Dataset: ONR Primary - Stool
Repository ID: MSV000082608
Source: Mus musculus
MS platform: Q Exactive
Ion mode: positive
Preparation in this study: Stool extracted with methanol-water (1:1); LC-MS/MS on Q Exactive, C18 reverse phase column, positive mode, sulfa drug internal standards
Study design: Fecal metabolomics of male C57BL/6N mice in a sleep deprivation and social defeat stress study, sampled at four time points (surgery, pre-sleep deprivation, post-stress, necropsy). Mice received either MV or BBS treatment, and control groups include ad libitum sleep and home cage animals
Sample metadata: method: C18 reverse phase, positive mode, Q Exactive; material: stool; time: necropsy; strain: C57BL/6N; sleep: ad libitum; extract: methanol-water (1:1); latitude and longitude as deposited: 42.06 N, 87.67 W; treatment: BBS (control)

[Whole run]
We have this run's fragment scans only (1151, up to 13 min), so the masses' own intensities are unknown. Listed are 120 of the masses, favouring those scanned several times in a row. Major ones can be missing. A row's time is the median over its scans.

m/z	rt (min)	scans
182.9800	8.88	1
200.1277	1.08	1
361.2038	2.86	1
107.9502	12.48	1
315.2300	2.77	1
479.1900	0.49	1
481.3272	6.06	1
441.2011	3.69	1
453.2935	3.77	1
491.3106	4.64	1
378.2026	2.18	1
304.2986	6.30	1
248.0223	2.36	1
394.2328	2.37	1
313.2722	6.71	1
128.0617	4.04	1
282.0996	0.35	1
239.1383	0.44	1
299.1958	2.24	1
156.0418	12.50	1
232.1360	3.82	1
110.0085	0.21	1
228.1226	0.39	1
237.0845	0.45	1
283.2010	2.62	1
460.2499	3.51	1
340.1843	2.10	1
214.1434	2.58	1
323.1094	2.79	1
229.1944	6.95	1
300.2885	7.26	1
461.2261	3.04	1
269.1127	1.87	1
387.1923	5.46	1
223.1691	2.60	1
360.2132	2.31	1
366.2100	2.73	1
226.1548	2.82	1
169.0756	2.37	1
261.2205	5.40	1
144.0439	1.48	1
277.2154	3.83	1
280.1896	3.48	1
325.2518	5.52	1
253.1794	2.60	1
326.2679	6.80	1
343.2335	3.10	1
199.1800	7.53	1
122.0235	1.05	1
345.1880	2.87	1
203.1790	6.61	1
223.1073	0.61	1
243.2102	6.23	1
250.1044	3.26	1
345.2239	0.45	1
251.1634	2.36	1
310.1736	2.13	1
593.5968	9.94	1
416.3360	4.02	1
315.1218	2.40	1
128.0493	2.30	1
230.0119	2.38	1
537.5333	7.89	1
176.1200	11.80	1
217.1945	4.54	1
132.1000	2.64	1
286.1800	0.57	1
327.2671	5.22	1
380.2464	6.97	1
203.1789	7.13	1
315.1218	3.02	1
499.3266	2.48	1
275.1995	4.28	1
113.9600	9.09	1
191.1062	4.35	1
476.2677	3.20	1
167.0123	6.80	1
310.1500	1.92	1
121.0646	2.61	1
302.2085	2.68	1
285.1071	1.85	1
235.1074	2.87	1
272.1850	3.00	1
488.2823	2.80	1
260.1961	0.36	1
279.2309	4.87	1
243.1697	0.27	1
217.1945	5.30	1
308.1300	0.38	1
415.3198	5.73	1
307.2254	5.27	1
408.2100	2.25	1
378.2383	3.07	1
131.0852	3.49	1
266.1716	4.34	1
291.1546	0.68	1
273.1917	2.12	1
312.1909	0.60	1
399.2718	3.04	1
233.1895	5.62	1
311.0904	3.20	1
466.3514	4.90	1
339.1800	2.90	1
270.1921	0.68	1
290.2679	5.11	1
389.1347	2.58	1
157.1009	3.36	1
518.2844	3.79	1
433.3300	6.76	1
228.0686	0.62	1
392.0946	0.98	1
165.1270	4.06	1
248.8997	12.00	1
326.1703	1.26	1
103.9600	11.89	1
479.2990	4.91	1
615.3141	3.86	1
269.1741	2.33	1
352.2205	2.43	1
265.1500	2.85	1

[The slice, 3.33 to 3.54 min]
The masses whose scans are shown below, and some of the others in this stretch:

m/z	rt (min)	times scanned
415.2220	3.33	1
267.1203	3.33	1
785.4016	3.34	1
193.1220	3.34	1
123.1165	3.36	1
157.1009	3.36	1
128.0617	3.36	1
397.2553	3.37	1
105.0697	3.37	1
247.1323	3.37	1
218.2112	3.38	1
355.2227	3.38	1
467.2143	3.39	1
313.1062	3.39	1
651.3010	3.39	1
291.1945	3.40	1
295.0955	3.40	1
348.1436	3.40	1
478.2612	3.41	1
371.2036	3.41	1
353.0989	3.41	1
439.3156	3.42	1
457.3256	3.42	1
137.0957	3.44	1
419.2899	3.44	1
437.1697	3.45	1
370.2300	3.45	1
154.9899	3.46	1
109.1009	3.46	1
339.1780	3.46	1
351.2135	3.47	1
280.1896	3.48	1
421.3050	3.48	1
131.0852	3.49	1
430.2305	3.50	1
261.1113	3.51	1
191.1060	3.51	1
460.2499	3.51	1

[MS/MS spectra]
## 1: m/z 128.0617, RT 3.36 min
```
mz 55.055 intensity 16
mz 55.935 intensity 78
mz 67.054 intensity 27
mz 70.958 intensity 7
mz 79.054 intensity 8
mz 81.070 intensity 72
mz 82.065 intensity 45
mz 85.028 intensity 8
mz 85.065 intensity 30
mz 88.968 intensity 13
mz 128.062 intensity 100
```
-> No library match. No formula scored well. Fragments with one fitting formula: 79.054 C6H7+, 67.054 C5H7+.

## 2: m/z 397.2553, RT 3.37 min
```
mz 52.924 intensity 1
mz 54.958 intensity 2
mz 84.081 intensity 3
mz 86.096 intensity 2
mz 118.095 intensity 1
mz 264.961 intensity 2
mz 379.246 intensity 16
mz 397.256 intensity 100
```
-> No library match. No formula scored well. Losses from the precursor: H2O to 379.246. Fragments with one fitting formula: 86.096 C5H12N+, 84.081 C5H10N+.

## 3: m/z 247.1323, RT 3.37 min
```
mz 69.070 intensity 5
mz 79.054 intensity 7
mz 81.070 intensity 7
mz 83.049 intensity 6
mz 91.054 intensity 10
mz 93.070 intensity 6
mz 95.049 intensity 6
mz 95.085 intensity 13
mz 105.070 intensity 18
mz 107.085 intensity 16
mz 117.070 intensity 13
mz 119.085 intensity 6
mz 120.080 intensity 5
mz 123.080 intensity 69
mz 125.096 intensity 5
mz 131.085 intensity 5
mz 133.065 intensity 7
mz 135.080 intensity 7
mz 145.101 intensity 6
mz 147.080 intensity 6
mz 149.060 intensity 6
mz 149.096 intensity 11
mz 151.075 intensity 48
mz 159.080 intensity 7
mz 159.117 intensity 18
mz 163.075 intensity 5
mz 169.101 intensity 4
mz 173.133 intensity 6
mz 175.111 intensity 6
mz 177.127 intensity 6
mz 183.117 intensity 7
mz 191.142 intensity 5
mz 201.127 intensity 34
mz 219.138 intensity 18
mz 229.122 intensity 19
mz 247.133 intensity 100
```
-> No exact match. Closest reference: 1,2-Dihydro-alpha-santonin, CC1=C2C3OC(=O)C(C)C3CCC2(C)CCC1=O ([M+H]+ 249.1485), shifted by -2.0157 (-H2). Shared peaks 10, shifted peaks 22. That gives C15H18O3 ([M+H]+). The scaffold is a hypothesis.
Annotated peaks:
- 69.070 = C5H9+
- 79.054 = C6H7+
- 81.070 = C6H9+
- 83.049 = C5H7O+
- 91.054 = C7H7+
- 93.070 = C7H9+
- 95.049 = C6H7O+
- 95.085 = C7H11+
- 105.070 = C8H9+
- 107.085 = C8H11+
- 117.070 = C9H9+
- 119.085 = C9H11+
- 123.080 = C8H11O+
- 131.085 = C10H11+
- 133.065 = C9H9O+
- 135.080 = C9H11O+
- 145.101 = C11H13+
- 147.080 = C10H11O+
- 149.060 = C9H9O2+ (C6H10O lost)
- 151.075 = C9H11O2+ (C6H8O lost)
- 159.080 = C11H11O+ (C4H8O2 lost)
- 159.117 = C12H15+ (C3H4O3 lost)
- 163.075 = C10H11O2+ (C5H8O lost)
- 173.133 = C13H17+ (C2H2O3 lost)
- 175.111 = C12H15O+ (C3H4O2 lost)
- 183.117 = C14H15+ (CH2O2 + H2O lost)
- 191.142 = C13H19O+ (C2O2 lost)
- 201.127 = C14H17O+ (CH2O2 lost)
- 219.138 = C14H19O2+ (CO lost)
- 229.122 = C15H17O2+ (H2O lost)
- 247.133 = C15H19O3+ precursor

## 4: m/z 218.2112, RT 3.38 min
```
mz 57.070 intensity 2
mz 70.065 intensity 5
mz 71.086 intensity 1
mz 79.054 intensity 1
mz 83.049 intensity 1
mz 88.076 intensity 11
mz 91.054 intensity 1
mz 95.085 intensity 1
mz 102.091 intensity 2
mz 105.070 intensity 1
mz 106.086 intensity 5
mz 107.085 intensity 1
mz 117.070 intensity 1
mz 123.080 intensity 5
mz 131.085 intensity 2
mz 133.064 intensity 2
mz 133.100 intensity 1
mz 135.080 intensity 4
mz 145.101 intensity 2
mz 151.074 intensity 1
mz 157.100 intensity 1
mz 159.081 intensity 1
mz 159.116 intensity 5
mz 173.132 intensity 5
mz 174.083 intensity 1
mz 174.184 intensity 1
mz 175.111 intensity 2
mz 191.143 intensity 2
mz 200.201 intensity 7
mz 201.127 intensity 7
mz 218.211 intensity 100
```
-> Ion formula C12H28NO2+; adduct and structure open.

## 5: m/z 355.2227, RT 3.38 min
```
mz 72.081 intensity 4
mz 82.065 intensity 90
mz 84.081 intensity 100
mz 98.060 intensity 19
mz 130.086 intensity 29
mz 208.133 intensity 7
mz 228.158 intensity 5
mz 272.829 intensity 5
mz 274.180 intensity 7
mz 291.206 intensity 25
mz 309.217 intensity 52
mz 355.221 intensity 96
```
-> Ion formula probably C18H31N2O5+. A better scan would help confirm this.
Annotated peaks:
- 72.081 = C4H10N+
- 82.065 = C5H8N+
- 84.081 = C5H10N+
- 98.060 = C5H8NO+
- 130.086 = C6H12NO2+
- 208.133 = C12H18NO2+
- 228.158 = C12H22NO3+
- 274.180 = C17H24NO2+
- 291.206 = C17H27N2O2+ (CH2O2 + H2O lost)
- 309.217 = C17H29N2O3+ (CH2O2 lost)
- 355.221 = C18H31N2O5+ precursor

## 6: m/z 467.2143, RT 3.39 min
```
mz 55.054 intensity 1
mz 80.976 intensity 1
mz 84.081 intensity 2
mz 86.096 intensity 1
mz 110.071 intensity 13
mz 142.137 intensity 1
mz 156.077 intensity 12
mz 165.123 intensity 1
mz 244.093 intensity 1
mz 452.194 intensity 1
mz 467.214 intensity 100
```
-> Ion formula C24H32N2NaO6+; adduct and structure open. This ion alone may not settle the call.

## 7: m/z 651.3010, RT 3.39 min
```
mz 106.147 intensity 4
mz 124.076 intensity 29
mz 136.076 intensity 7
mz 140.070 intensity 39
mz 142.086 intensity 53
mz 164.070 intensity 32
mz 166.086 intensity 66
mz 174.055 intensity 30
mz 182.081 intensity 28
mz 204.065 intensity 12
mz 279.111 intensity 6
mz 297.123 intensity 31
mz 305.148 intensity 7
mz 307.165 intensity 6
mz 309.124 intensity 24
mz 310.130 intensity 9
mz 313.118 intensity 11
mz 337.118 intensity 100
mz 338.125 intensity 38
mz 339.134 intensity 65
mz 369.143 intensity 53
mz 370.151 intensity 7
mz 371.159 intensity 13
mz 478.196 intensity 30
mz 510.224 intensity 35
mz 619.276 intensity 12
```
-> C34H43N4O9+; most likely C34H42N4O9 as [M+H]+. No structure assigned.
Annotated peaks:
- 124.076 = C7H10NO+
- 136.076 = C8H10NO+
- 140.070 = C7H10NO2+
- 142.086 = C7H12NO2+
- 164.070 = C9H10NO2+
- 166.086 = C9H12NO2+
- 174.055 = C10H8NO2+
- 182.081 = C9H12NO3+
- 204.065 = C11H10NO3+
- 279.111 = C17H15N2O2+
- 297.123 = C17H17N2O3+
- 305.148 = C16H21N2O4+
- 307.165 = C16H23N2O4+
- 309.124 = C18H17N2O3+
- 313.118 = C17H17N2O4+
- 337.118 = C19H17N2O4+
- 338.125 = C19H18N2O4+•
- 339.134 = C19H19N2O4+
- 369.143 = C20H21N2O5+
- 371.159 = C20H23N2O5+
- 478.196 = C26H28N3O6+
- 510.224 = C27H32N3O7+
- 619.276 = C33H39N4O8+ (CH4O lost)

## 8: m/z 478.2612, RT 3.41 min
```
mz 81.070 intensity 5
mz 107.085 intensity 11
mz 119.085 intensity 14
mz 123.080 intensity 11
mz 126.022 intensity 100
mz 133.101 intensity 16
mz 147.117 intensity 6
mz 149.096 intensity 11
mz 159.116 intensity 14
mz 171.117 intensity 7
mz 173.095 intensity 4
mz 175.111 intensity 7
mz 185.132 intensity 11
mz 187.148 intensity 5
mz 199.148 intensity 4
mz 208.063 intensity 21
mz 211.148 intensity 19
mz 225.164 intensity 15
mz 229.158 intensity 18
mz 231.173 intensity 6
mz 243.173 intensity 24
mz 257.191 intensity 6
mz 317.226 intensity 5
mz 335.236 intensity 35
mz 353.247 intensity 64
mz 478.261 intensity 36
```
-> C26H40NO5S+; most likely C26H43NO7S as [M+H-2H2O]+. No structure assigned. Likely class: Steroids and steroid derivatives.
Candidates, with the chance of each:
- CC(CCC(=O)NCCS(=O)(=O)O)C1CCC2C3C=CC4CC(=O)CCC4(C)C3CC(O)C12C as [M+H-H2O]+ (in silico) (7%)
- CC(CCC(=O)NCCS(=O)(=O)O)C1CCC2=C3CCC4CC(=O)CCC4(C)C3C=CC21C as [M+H]+ (in silico) (4%)
- not listed (89%)
Annotated peaks:
- 81.070 = C6H9+
- 107.085 = C8H11+
- 119.085 = C9H11+
- 123.080 = C8H11O+
- 126.022 = C2H8NO3S+
- 133.101 = C10H13+
- 147.117 = C11H15+
- 149.096 = C10H13O+
- 159.116 = C12H15+
- 171.117 = C13H15+
- 173.095 = C12H13O+
- 175.111 = C12H15O+
- 185.132 = C14H17+
- 187.148 = C14H19+
- 199.148 = C15H19+
- 208.063 = C7H14NO4S+
- 211.148 = C16H19+
- 225.164 = C17H21+
- 229.158 = C16H21O+
- 231.173 = C16H23O+
- 243.173 = C17H23O+
- 317.226 = C24H29+
- 335.236 = C24H31O+
- 353.247 = C24H33O2+
- 478.261 = C26H40NO5S+ precursor

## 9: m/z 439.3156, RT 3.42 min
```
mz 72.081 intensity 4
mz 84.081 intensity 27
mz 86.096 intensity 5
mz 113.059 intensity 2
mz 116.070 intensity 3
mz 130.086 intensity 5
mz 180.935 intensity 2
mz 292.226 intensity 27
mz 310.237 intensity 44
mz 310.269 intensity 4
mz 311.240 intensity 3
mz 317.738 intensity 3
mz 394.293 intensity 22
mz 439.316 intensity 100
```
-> Ion formula probably C24H43N2O5+. A better scan would help confirm this.
Annotated peaks:
- 72.081 = C4H10N+
- 84.081 = C5H10N+
- 86.096 = C5H12N+
- 113.059 = C6H9O2+
- 116.070 = C5H10NO2+
- 130.086 = C6H12NO2+
- 292.226 = C18H30NO2+
- 310.237 = C18H32NO3+
- 394.293 = C23H40NO4+ (CH3NO lost)
- 439.316 = C24H43N2O5+ precursor

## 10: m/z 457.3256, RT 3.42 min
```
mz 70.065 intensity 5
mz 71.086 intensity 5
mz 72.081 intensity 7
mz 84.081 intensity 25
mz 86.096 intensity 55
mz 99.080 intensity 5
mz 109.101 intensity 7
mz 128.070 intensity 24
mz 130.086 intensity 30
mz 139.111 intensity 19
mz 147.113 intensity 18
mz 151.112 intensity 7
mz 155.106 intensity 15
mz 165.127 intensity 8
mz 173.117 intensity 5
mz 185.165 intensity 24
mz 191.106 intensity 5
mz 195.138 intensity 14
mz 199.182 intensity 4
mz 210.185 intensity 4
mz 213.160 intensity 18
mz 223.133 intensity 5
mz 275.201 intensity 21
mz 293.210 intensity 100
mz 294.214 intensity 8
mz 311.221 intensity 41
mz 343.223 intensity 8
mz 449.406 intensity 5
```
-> Ion formula probably C24H45N2O6+. A better scan would help confirm this.
Annotated peaks:
- 70.065 = C4H8N+
- 71.086 = C5H11+
- 72.081 = C4H10N+
- 84.081 = C5H10N+
- 86.096 = C5H12N+
- 99.080 = C6H11O+
- 109.101 = C8H13+
- 128.070 = C6H10NO2+
- 130.086 = C6H12NO2+
- 139.111 = C9H15O+
- 147.113 = C6H15N2O2+
- 151.112 = C10H15O+
- 155.106 = C9H15O2+
- 165.127 = C11H17O+
- 173.117 = C9H17O3+
- 185.165 = C10H21N2O+
- 191.106 = C12H15O2+
- 195.138 = C12H19O2+
- 210.185 = C13H24NO+
- 213.160 = C11H21N2O2+
- 223.133 = C13H19O3+
- 293.210 = C18H29O3+
- 311.221 = C18H31O4+
- 343.223 = C17H31N2O5+

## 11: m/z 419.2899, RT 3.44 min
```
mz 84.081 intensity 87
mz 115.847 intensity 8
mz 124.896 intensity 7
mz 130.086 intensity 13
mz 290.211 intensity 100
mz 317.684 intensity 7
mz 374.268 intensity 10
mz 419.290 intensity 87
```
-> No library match. Tentative formulas, best first: C24H39N2O4+ 0.61. Top candidate: [M+H]+ of C24H38N2O4. Under C24H39N2O4+: fragment formulas: 374.268 C23H36NO3+, 290.211 C18H28NO2+, 130.086 C6H12NO2+, 84.081 C5H10N+.

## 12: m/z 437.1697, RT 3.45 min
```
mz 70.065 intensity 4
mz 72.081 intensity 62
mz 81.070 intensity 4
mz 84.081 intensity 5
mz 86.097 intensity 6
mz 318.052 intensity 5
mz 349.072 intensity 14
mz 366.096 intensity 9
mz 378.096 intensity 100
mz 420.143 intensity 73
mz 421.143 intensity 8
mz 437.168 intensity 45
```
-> Ion formula probably C24H25N2O6+.
Annotated peaks:
- 70.065 = C4H8N+
- 72.081 = C4H10N+
- 81.070 = C6H9+
- 84.081 = C5H10N+
- 86.097 = C5H12N+
- 366.096 = C20H16NO6+ (C4H9N lost)
- 378.096 = C21H16NO6+ (C3H9N lost)
- 420.143 = C24H22NO6+ (NH3 lost)
- 437.168 = C24H25N2O6+ precursor

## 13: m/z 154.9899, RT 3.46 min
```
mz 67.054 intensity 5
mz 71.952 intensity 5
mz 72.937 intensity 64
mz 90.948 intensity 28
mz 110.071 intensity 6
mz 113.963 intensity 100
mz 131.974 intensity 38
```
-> Likely inorganic or metal-containing ion.

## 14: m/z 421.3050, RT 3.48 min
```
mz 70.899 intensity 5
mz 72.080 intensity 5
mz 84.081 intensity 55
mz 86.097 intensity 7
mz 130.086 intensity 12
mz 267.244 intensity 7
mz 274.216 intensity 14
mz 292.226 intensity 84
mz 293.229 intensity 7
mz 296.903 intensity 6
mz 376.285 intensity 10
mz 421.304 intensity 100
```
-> Ion formula probably C24H41N2O4+.
Annotated peaks:
- 72.080 = C4H10N+
- 84.081 = C5H10N+
- 86.097 = C5H12N+
- 130.086 = C6H12NO2+
- 274.216 = C18H28NO+
- 292.226 = C18H30NO2+
- 376.285 = C23H38NO3+ (CH3NO lost)
- 421.304 = C24H41N2O4+ precursor

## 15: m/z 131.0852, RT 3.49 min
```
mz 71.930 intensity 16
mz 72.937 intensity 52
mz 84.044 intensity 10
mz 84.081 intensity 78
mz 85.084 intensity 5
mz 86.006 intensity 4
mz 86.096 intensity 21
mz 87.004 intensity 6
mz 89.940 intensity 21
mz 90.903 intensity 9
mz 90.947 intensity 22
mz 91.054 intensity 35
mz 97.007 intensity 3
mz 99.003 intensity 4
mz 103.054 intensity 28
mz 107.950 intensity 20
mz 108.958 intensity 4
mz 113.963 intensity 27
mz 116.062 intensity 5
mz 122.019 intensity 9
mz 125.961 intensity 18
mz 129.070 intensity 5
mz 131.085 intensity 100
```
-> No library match. No formula scored well. Losses from the precursor: C2H4 to 103.054. Fragments with one fitting formula: 129.070 C10H9+, 103.054 C8H7+, 91.054 C7H7+.

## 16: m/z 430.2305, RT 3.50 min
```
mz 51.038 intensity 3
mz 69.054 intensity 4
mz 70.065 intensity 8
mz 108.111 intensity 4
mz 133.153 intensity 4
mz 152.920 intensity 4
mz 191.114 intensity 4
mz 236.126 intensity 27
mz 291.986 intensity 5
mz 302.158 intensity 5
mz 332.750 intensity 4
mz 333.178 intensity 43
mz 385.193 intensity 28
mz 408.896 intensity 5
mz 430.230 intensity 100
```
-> Ion formula probably C21H33N3NaO5+. A better scan would help confirm this.
Annotated peaks:
- 70.065 = C4H8N+
- 191.114 = C9H16N2NaO+
- 236.126 = C11H19NNaO3+
- 333.178 = C16H26N2NaO4+ (C5H7NO lost)
- 430.230 = C21H33N3NaO5+ precursor

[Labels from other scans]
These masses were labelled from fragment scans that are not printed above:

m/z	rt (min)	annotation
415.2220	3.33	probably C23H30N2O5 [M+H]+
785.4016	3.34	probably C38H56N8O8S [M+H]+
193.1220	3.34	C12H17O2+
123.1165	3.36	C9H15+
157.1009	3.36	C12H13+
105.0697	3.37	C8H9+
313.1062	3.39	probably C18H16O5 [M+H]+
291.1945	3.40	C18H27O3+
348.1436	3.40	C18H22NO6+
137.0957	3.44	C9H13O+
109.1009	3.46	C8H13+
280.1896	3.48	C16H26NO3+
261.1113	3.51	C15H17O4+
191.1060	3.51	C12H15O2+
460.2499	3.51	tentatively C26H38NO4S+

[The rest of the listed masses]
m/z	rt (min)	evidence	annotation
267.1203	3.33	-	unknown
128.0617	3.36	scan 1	unknown
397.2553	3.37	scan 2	unknown
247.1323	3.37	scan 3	probably C15H18O3 [M+H]+
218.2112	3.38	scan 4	probably C12H28NO2+
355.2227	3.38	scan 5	tentatively C18H31N2O5+
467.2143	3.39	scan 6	probably C24H32N2NaO6+
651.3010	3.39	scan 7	probably C34H42N4O9 [M+H]+
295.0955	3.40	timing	probably [M+H-H2O]+ of the molecule that gives 313.1062 (C18H16O5)
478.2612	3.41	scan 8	probably C26H43NO7S [M+H-2H2O]+
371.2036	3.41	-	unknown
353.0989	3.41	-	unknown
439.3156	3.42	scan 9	tentatively C24H43N2O5+
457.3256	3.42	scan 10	tentatively C24H45N2O6+
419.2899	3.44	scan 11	unknown
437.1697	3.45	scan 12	tentatively C24H25N2O6+
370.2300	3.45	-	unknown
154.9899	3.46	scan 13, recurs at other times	probably an inorganic or metal-containing ion (perhaps background, or a peak's tail)
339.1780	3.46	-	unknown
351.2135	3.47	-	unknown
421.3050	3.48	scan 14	tentatively C24H41N2O4+
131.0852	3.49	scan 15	unknown
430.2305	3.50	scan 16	tentatively C21H33N3NaO5+

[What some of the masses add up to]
- At 3.39 min, 2 masses probably come from one molecule, C18H16O5: 313.1062 [M+H]+ and 295.0955 [M+H-H2O]+.